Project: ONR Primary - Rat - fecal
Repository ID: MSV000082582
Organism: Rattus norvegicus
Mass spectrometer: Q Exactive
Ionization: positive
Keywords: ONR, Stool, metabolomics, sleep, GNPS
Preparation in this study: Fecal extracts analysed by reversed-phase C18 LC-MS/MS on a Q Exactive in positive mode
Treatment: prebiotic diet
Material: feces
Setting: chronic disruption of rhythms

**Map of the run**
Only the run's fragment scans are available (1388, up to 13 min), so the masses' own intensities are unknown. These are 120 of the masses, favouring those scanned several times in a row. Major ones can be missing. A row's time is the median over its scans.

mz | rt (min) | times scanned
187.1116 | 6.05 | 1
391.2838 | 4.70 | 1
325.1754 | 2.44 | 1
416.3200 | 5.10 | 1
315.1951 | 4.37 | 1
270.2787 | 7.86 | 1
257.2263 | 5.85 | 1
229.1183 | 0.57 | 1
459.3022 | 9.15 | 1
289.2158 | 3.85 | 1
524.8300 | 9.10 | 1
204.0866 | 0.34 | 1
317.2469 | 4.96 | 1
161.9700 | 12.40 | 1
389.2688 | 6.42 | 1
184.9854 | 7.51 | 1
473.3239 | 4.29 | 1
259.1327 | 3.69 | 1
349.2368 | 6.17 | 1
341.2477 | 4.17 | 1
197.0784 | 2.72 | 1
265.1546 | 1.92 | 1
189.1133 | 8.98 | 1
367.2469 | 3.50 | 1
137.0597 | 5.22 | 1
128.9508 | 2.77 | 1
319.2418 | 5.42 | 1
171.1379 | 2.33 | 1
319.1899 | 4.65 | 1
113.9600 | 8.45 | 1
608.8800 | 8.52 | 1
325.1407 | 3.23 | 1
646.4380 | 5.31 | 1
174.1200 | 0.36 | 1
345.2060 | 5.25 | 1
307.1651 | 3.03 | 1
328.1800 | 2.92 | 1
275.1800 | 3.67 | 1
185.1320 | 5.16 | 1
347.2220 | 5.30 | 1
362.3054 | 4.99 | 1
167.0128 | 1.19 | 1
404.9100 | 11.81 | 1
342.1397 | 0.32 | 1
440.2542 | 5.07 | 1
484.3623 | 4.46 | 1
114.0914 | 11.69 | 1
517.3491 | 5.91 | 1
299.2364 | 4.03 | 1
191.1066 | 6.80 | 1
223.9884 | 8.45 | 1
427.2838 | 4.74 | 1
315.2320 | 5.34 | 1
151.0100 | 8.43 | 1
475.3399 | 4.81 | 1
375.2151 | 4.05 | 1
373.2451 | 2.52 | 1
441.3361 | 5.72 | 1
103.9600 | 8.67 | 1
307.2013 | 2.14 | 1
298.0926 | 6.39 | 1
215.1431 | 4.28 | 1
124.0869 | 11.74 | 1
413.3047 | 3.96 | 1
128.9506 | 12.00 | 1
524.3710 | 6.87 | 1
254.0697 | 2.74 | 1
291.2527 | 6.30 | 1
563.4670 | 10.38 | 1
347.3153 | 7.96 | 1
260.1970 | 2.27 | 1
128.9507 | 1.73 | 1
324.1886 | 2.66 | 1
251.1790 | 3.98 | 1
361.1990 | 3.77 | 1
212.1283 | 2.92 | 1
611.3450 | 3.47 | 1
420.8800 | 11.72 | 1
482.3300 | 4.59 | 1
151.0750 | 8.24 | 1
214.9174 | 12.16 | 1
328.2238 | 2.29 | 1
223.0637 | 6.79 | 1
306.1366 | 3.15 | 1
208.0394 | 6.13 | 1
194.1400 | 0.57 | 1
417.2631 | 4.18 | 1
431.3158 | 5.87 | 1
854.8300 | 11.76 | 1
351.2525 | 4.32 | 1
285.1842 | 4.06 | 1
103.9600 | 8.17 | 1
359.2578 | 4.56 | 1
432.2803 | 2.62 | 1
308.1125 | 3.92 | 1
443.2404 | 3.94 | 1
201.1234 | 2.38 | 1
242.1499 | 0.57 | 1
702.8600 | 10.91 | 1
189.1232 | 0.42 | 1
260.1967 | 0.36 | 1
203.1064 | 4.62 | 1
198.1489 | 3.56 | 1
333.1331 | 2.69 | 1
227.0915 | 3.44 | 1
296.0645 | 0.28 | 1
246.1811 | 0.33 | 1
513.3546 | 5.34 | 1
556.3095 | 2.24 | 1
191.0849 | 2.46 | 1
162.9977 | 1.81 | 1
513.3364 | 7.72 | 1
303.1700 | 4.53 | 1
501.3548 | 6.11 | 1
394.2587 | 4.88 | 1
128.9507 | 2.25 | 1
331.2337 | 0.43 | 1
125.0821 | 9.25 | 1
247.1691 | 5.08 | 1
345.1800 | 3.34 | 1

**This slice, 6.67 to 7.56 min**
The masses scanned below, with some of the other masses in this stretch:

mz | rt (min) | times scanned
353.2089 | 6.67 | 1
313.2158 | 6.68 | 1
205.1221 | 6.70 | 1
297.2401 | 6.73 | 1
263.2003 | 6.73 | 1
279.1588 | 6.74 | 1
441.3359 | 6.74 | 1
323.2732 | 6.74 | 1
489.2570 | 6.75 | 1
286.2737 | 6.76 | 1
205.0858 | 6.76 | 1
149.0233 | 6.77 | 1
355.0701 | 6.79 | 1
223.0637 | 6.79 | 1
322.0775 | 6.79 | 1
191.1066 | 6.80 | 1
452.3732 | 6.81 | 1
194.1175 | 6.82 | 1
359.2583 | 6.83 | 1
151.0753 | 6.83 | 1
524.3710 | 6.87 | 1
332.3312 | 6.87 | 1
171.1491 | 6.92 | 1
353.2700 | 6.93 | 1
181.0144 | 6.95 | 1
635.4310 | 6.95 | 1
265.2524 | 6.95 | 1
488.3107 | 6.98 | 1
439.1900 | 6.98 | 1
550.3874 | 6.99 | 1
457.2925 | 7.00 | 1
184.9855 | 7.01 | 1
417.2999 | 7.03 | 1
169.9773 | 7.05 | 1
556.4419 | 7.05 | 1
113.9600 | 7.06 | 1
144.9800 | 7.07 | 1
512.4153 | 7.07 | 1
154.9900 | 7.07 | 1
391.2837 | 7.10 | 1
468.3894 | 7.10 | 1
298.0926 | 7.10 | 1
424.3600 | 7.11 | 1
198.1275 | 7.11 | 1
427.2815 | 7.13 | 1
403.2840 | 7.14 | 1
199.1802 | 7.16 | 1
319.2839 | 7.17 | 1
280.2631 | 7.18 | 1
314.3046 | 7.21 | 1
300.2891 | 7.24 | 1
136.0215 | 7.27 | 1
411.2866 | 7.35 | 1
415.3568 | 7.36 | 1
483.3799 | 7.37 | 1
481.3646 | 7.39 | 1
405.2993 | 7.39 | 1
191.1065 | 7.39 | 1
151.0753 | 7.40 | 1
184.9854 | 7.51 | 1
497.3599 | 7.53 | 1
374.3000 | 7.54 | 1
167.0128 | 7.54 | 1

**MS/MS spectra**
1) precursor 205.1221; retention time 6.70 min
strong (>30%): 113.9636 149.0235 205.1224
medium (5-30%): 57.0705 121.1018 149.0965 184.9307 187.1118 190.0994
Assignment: Best ion formula, uncertain: C13H17O2+.

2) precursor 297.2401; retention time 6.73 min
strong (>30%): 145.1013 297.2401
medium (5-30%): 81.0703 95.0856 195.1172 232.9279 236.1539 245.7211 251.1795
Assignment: Likely siloxane background ion. A better scan would help confirm this. Confidence 0.93.

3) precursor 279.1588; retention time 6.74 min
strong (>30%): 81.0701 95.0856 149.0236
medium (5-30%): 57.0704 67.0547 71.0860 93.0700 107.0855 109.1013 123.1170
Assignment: Tentatively Dibutyl phthalate, CCCCOC(=O)c1ccccc1C(=O)OCCCC or a related isomer (C16H22O4, [M+H]+). Confidence 0.65. Class: Benzene and substituted derivatives.
Peak assignments: m/z 57.0704 C4H9+; m/z 67.0547 C5H7+; m/z 71.0860 C5H11+; m/z 81.0701 C6H9+; m/z 93.0700 C7H9+; m/z 95.0856 C7H11+; m/z 107.0855 C8H11+; m/z 109.1013 C8H13+; m/z 123.1170 C9H15+; m/z 149.0236 C8H5O3+

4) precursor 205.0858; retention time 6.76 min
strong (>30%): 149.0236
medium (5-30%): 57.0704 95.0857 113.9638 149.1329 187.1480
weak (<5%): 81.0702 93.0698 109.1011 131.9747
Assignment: [M+H-H2O]+ of C12H14O4, probably Monobutyl phthalate, CCCCOC(=O)c1ccccc1C(=O)O. Confidence 0.70. Class: Benzene and substituted derivatives.
Ranked candidates for C12H14O4 [M+H-H2O]+: 70% Monobutyl phthalate, CCCCOC(=O)c1ccccc1C(=O)O; 30% not listed
Peak assignments: m/z 57.0704 C4H9+ (piece *CCCC); m/z 149.0236 C8H5O3+ (piece *C(=O)c1ccccc1C(=O)O)

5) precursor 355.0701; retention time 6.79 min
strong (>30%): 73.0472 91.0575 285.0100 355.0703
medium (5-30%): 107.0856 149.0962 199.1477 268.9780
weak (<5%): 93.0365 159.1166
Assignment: Likely siloxane background ion. Confidence 0.95.

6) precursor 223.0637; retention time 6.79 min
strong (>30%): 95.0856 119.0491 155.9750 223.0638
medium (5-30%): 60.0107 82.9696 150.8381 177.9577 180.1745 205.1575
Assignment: Likely inorganic or metal-containing ion. A better scan would help confirm this. Confidence 0.78.

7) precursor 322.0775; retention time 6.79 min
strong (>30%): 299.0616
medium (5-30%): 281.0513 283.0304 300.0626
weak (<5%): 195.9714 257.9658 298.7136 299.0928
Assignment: Likely siloxane background ion. Confidence 0.95.

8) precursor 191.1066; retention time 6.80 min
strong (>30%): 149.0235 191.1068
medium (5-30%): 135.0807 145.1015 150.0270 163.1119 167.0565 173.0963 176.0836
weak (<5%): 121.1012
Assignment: Ion formula C12H15O2+; adduct and structure open. A better scan would help confirm this.

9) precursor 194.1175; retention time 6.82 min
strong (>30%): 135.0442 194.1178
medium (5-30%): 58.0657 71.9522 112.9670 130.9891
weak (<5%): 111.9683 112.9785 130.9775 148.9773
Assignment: Likely formula C11H16NO2 ([M]+, ion C11H16NO2+). Confidence 0.80.
Ranked candidates for C11H16NO2 [M]+: 48% (4-carboxyphenyl)methyl-trimethylazanium, C[N+](C)(C)Cc1ccc(C(=O)O)cc1; 3% (3-carboxyphenyl)methyl-trimethylazanium, C[N+](C)(C)Cc1cccc(C(=O)O)c1; 49% not listed
Peak assignments: m/z 58.0657 C3H8N+; m/z 135.0442 C8H7O2+; m/z 194.1178 C11H16NO2+ precursor

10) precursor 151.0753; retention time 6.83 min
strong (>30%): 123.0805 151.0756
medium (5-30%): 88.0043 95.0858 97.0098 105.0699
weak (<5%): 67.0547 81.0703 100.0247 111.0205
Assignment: Ion formula C9H11O2+; adduct and structure open. A better scan would help confirm this. Confidence 0.97.
Peak assignments: m/z 67.0547 C5H7+; m/z 81.0703 C6H9+; m/z 95.0858 C7H11+; m/z 105.0699 C8H9+; m/z 123.0805 C8H11O+; m/z 151.0756 C9H11O2+ precursor

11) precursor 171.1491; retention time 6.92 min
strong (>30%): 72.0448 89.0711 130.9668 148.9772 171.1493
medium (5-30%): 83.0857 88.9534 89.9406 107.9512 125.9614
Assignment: [M+H]+ of C9H18N2O; best candidate, uncertain: 3-Cyclohexyl-1,1-dimethylurea, CN(C)C(=O)NC1CCCCC1.

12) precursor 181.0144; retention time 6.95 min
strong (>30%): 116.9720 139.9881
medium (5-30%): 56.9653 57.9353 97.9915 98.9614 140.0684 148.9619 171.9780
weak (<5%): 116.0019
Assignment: Likely inorganic or metal-containing ion. Confidence 0.80.

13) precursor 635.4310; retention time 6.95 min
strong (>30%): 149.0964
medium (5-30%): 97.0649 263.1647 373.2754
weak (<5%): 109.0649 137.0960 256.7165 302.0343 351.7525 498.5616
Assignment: Candidate ion formulas, none certain: C40H59O6+, score 0.62. Top candidate: [M+H]+ of C40H58O6. Under C40H59O6+: peaks explained: 373.2754 C24H37O3+, 263.1647 C16H23O3+, 149.0964 C10H13O+, 109.0649 C7H9O+, 97.0649 C6H9O+. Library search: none.

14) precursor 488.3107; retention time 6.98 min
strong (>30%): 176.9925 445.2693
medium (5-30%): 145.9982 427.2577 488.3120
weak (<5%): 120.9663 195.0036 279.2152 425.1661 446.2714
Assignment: Likely the lipid LPE O-18:1 (C23H48NO6P, [M+Na]+). Confidence 0.72.
Peak assignments: m/z 145.9982 C2H6NNaO3P+; m/z 176.9925 C3H7NaO5P+; m/z 427.2577 C21H41NaO5P+; m/z 445.2693 C21H43NaO6P+; m/z 488.3120 C23H48NNaO6P+ precursor

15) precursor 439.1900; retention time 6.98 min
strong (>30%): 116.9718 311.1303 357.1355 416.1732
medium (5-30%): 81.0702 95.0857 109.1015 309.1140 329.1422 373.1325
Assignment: Small ions: 109.1015 C8H13+, 95.0857 C7H11+, 81.0702 C6H9+. No confident formula. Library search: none.

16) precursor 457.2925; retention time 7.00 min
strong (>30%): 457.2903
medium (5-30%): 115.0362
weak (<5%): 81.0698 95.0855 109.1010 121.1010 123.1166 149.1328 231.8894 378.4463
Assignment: Small ions: 149.1328 C11H17+, 123.1166 C9H15+, 121.1010 C9H13+, 109.1010 C8H13+, 95.0855 C7H11+, 81.0698 C6H9+. Candidate ion formulas, none certain: C26H42NaO5+, score 0.11. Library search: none.

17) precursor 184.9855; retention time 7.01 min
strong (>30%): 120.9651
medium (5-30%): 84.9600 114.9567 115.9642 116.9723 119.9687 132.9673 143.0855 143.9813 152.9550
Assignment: Likely inorganic or metal-containing ion. Confidence 0.80.

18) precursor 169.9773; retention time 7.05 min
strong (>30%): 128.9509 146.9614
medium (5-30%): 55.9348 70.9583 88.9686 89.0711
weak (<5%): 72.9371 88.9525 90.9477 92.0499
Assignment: Likely inorganic or metal-containing ion. Confidence 0.80.

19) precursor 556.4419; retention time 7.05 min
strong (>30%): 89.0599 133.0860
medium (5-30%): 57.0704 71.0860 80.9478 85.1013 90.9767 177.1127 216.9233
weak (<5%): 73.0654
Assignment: Likely Octaethylene glycol monododecyl ether, CCCCCCCCCCCCOCCOCCOCCOCCOCCOCCOCCOCCO or a close isomer (C28H58O9, [M+NH4]+). Confidence 0.73. Class: Organooxygen compounds.
Peak assignments: m/z 57.0704 C4H9+; m/z 71.0860 C5H11+; m/z 73.0654 C4H9O+; m/z 85.1013 C6H13+; m/z 89.0599 C4H9O2+; m/z 133.0860 C6H13O3+; m/z 177.1127 C8H17O4+

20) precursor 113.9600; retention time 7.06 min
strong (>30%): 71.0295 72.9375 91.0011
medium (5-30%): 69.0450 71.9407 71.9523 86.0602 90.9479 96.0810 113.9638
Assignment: No confident formula. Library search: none.

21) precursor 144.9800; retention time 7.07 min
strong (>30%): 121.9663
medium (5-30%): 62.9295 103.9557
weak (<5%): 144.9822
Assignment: Likely inorganic or metal-containing ion. A better scan would help confirm this. Confidence 0.78.

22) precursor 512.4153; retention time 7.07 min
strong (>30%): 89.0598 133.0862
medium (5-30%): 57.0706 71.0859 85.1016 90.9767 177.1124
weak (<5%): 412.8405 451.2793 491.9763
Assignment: Likely Dodecylheptaglycol, CCCCCCCCCCCCOCCOCCOCCOCCOCCOCCOCCO or a close isomer (C26H54O8, [M+NH4]+). Confidence 0.72. Class: Organooxygen compounds.
Peak assignments: m/z 57.0706 C4H9+; m/z 71.0859 C5H11+; m/z 85.1016 C6H13+; m/z 89.0598 C4H9O2+; m/z 133.0862 C6H13O3+; m/z 177.1124 C8H17O4+

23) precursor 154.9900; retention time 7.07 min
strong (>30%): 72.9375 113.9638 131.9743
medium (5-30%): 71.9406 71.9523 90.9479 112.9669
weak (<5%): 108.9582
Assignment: Likely inorganic or metal-containing ion. Confidence 0.80.

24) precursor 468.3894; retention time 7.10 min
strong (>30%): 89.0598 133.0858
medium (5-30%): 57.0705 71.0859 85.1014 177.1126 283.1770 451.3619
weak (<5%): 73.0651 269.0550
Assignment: Tentatively Hexaethylene glycol monododecyl ether, CCCCCCCCCCCCOCCOCCOCCOCCOCCOCCO or a related isomer (C24H50O7, [M+NH4]+). Confidence 0.57. Class: Organooxygen compounds.
Peak assignments: m/z 57.0705 C4H9+; m/z 71.0859 C5H11+; m/z 85.1014 C6H13+; m/z 451.3619 C24H51O7+

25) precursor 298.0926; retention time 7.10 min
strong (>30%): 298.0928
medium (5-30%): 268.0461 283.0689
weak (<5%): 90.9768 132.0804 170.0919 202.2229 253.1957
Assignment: Candidate ion formulas, none certain: C13H16NO7+, score 0.67. Top candidate: [M+H]+ of C13H15NO7. Under C13H16NO7+: peaks explained: 268.0461 C11H10NO7+, 132.0804 C9H10N+. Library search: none.

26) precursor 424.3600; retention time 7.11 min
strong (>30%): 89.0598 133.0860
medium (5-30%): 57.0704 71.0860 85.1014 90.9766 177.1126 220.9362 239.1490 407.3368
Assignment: Small ions: 133.0860 C6H13O3+, 89.0598 C4H9O2+, 85.1014 C6H13+, 71.0860 C5H11+, 57.0704 C4H9+. No confident formula. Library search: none.

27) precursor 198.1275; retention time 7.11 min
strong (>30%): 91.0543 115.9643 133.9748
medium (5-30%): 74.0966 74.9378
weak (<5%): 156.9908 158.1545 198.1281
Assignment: Ion formula C14H16N+; adduct and structure open. Some main peaks are unassigned, so the spectrum may be mixed.

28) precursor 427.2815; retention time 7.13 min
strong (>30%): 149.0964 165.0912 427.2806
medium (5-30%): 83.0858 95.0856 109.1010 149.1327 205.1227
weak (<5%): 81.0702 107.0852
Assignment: Candidate ion formulas, none certain: C20H44O7P+, score 0.64; C25H40NaO4+, score 0.14; C22H39N2O6+, score 0.10. Top candidate: [M+H]+ of C20H43O7P. Under C20H44O7P+: fragment formulas: 205.1227 C13H17O2+, 165.0912 C10H13O2+, 149.1327 C11H17+, 149.0964 C10H13O+, 109.1010 C8H13+, 107.0852 C8H11+, 95.0856 C7H11+, 83.0858 C6H11+, 81.0702 C6H9+. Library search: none.

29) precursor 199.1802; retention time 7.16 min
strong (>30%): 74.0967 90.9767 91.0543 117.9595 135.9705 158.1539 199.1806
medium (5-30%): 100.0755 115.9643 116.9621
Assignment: Best ion formula, uncertain: C11H23N2O+. A better scan would help confirm this. Some main peaks are unassigned, so the spectrum may be mixed.

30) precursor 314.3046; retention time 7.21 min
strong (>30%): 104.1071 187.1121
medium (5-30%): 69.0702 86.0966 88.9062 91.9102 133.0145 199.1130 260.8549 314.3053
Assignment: Ion formula C19H40NO2+; adduct and structure open. A better scan would help confirm this. Confidence 0.97.
Ranked candidates for C19H39NO2 [M+H]+: 16% 3-(dimethylamino)propyl tetradecanoate, CCCCCCCCCCCCCC(=O)OCCCN(C)C; 9% N-[(2R)-1-hydroxy-3-methylbutan-2-yl]tetradecanamide, CCCCCCCCCCCCCC(=O)NC(CO)C(C)C; 75% not listed
Peak assignments: m/z 69.0702 C5H9+; m/z 86.0966 C5H12N+; m/z 104.1071 C5H14NO+; m/z 314.3053 C19H40NO2+ precursor

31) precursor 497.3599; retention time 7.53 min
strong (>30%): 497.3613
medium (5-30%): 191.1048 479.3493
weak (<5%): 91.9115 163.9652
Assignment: Ion formula C30H50NaO4+; adduct and structure open. Confidence 0.93.
Peak assignments: m/z 191.1048 C10H16NaO2+; m/z 479.3493 C30H48NaO3+; m/z 497.3613 C30H50NaO4+ precursor

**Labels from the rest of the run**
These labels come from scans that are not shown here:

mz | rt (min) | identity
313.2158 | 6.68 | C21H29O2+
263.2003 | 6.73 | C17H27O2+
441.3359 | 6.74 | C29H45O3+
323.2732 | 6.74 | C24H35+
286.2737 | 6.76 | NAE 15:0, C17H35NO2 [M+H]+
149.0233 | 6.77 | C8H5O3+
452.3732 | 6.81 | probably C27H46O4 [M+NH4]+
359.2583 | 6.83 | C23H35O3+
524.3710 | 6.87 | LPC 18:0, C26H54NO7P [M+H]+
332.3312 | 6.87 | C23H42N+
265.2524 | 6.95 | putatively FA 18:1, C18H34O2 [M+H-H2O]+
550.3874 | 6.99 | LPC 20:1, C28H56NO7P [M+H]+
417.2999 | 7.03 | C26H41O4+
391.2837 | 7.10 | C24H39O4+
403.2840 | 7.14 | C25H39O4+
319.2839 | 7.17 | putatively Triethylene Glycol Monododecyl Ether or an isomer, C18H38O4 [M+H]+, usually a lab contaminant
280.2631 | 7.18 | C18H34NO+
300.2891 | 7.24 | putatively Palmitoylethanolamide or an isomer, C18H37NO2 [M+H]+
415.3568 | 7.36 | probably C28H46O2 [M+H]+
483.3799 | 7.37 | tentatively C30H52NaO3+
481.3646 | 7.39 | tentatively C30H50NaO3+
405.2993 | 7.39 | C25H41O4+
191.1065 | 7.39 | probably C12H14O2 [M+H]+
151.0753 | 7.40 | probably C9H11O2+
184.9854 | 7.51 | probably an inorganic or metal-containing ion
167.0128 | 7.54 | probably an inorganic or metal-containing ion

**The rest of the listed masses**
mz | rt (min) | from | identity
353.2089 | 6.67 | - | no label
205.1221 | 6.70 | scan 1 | tentatively C13H17O2+
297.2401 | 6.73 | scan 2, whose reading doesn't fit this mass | no label
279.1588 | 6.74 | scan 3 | tentatively Dibutyl phthalate or an isomer, C16H22O4 [M+H]+, usually a lab contaminant
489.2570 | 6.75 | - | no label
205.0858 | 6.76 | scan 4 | likely Monobutyl phthalate, C12H14O4 [M+H-H2O]+, usually a lab contaminant
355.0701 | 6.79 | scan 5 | probably a siloxane background ion
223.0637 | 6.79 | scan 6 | probably an inorganic or metal-containing ion
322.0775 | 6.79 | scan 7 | probably a siloxane background ion
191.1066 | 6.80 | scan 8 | probably C12H15O2+
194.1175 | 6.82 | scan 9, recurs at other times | probably C11H16NO2 [M]+ (perhaps background, or a peak's tail)
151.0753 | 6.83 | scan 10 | probably C9H11O2+
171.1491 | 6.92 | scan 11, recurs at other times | tentatively 3-Cyclohexyl-1,1-dimethylurea, C9H18N2O [M+H]+ (perhaps background, or a peak's tail)
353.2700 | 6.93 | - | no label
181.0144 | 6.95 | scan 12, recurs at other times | probably an inorganic or metal-containing ion (perhaps background, or a peak's tail)
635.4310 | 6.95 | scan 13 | no label
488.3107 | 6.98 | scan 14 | likely LPE O-18:1, C23H48NO6P [M+Na]+
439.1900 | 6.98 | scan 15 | no label
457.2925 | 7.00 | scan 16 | no label
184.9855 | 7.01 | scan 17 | probably an inorganic or metal-containing ion
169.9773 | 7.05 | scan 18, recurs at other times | probably an inorganic or metal-containing ion (perhaps background, or a peak's tail)
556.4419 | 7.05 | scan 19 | likely Octaethylene glycol monododecyl ether or an isomer, C28H58O9 [M+NH4]+, usually a lab contaminant
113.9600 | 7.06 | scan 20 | no label
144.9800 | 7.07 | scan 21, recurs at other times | probably an inorganic or metal-containing ion (perhaps background, or a peak's tail)
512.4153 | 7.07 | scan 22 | likely Dodecylheptaglycol or an isomer, C26H54O8 [M+NH4]+, usually a lab contaminant
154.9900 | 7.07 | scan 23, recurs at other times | probably an inorganic or metal-containing ion (perhaps background, or a peak's tail)
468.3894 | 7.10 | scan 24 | tentatively Hexaethylene glycol monododecyl ether or an isomer, C24H50O7 [M+NH4]+, usually a lab contaminant
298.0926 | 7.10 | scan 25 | no label
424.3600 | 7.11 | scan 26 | no label
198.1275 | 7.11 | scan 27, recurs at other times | probably C14H16N+ (the spectrum may be mixed) (perhaps background, or a peak's tail)
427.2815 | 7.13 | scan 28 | no label
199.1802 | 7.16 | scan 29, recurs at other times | tentatively C11H23N2O+ (the spectrum may be mixed) (perhaps background, or a peak's tail)
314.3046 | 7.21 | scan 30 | probably C19H40NO2+
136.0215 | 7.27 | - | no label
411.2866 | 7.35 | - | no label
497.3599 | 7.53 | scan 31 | C30H50NaO4+
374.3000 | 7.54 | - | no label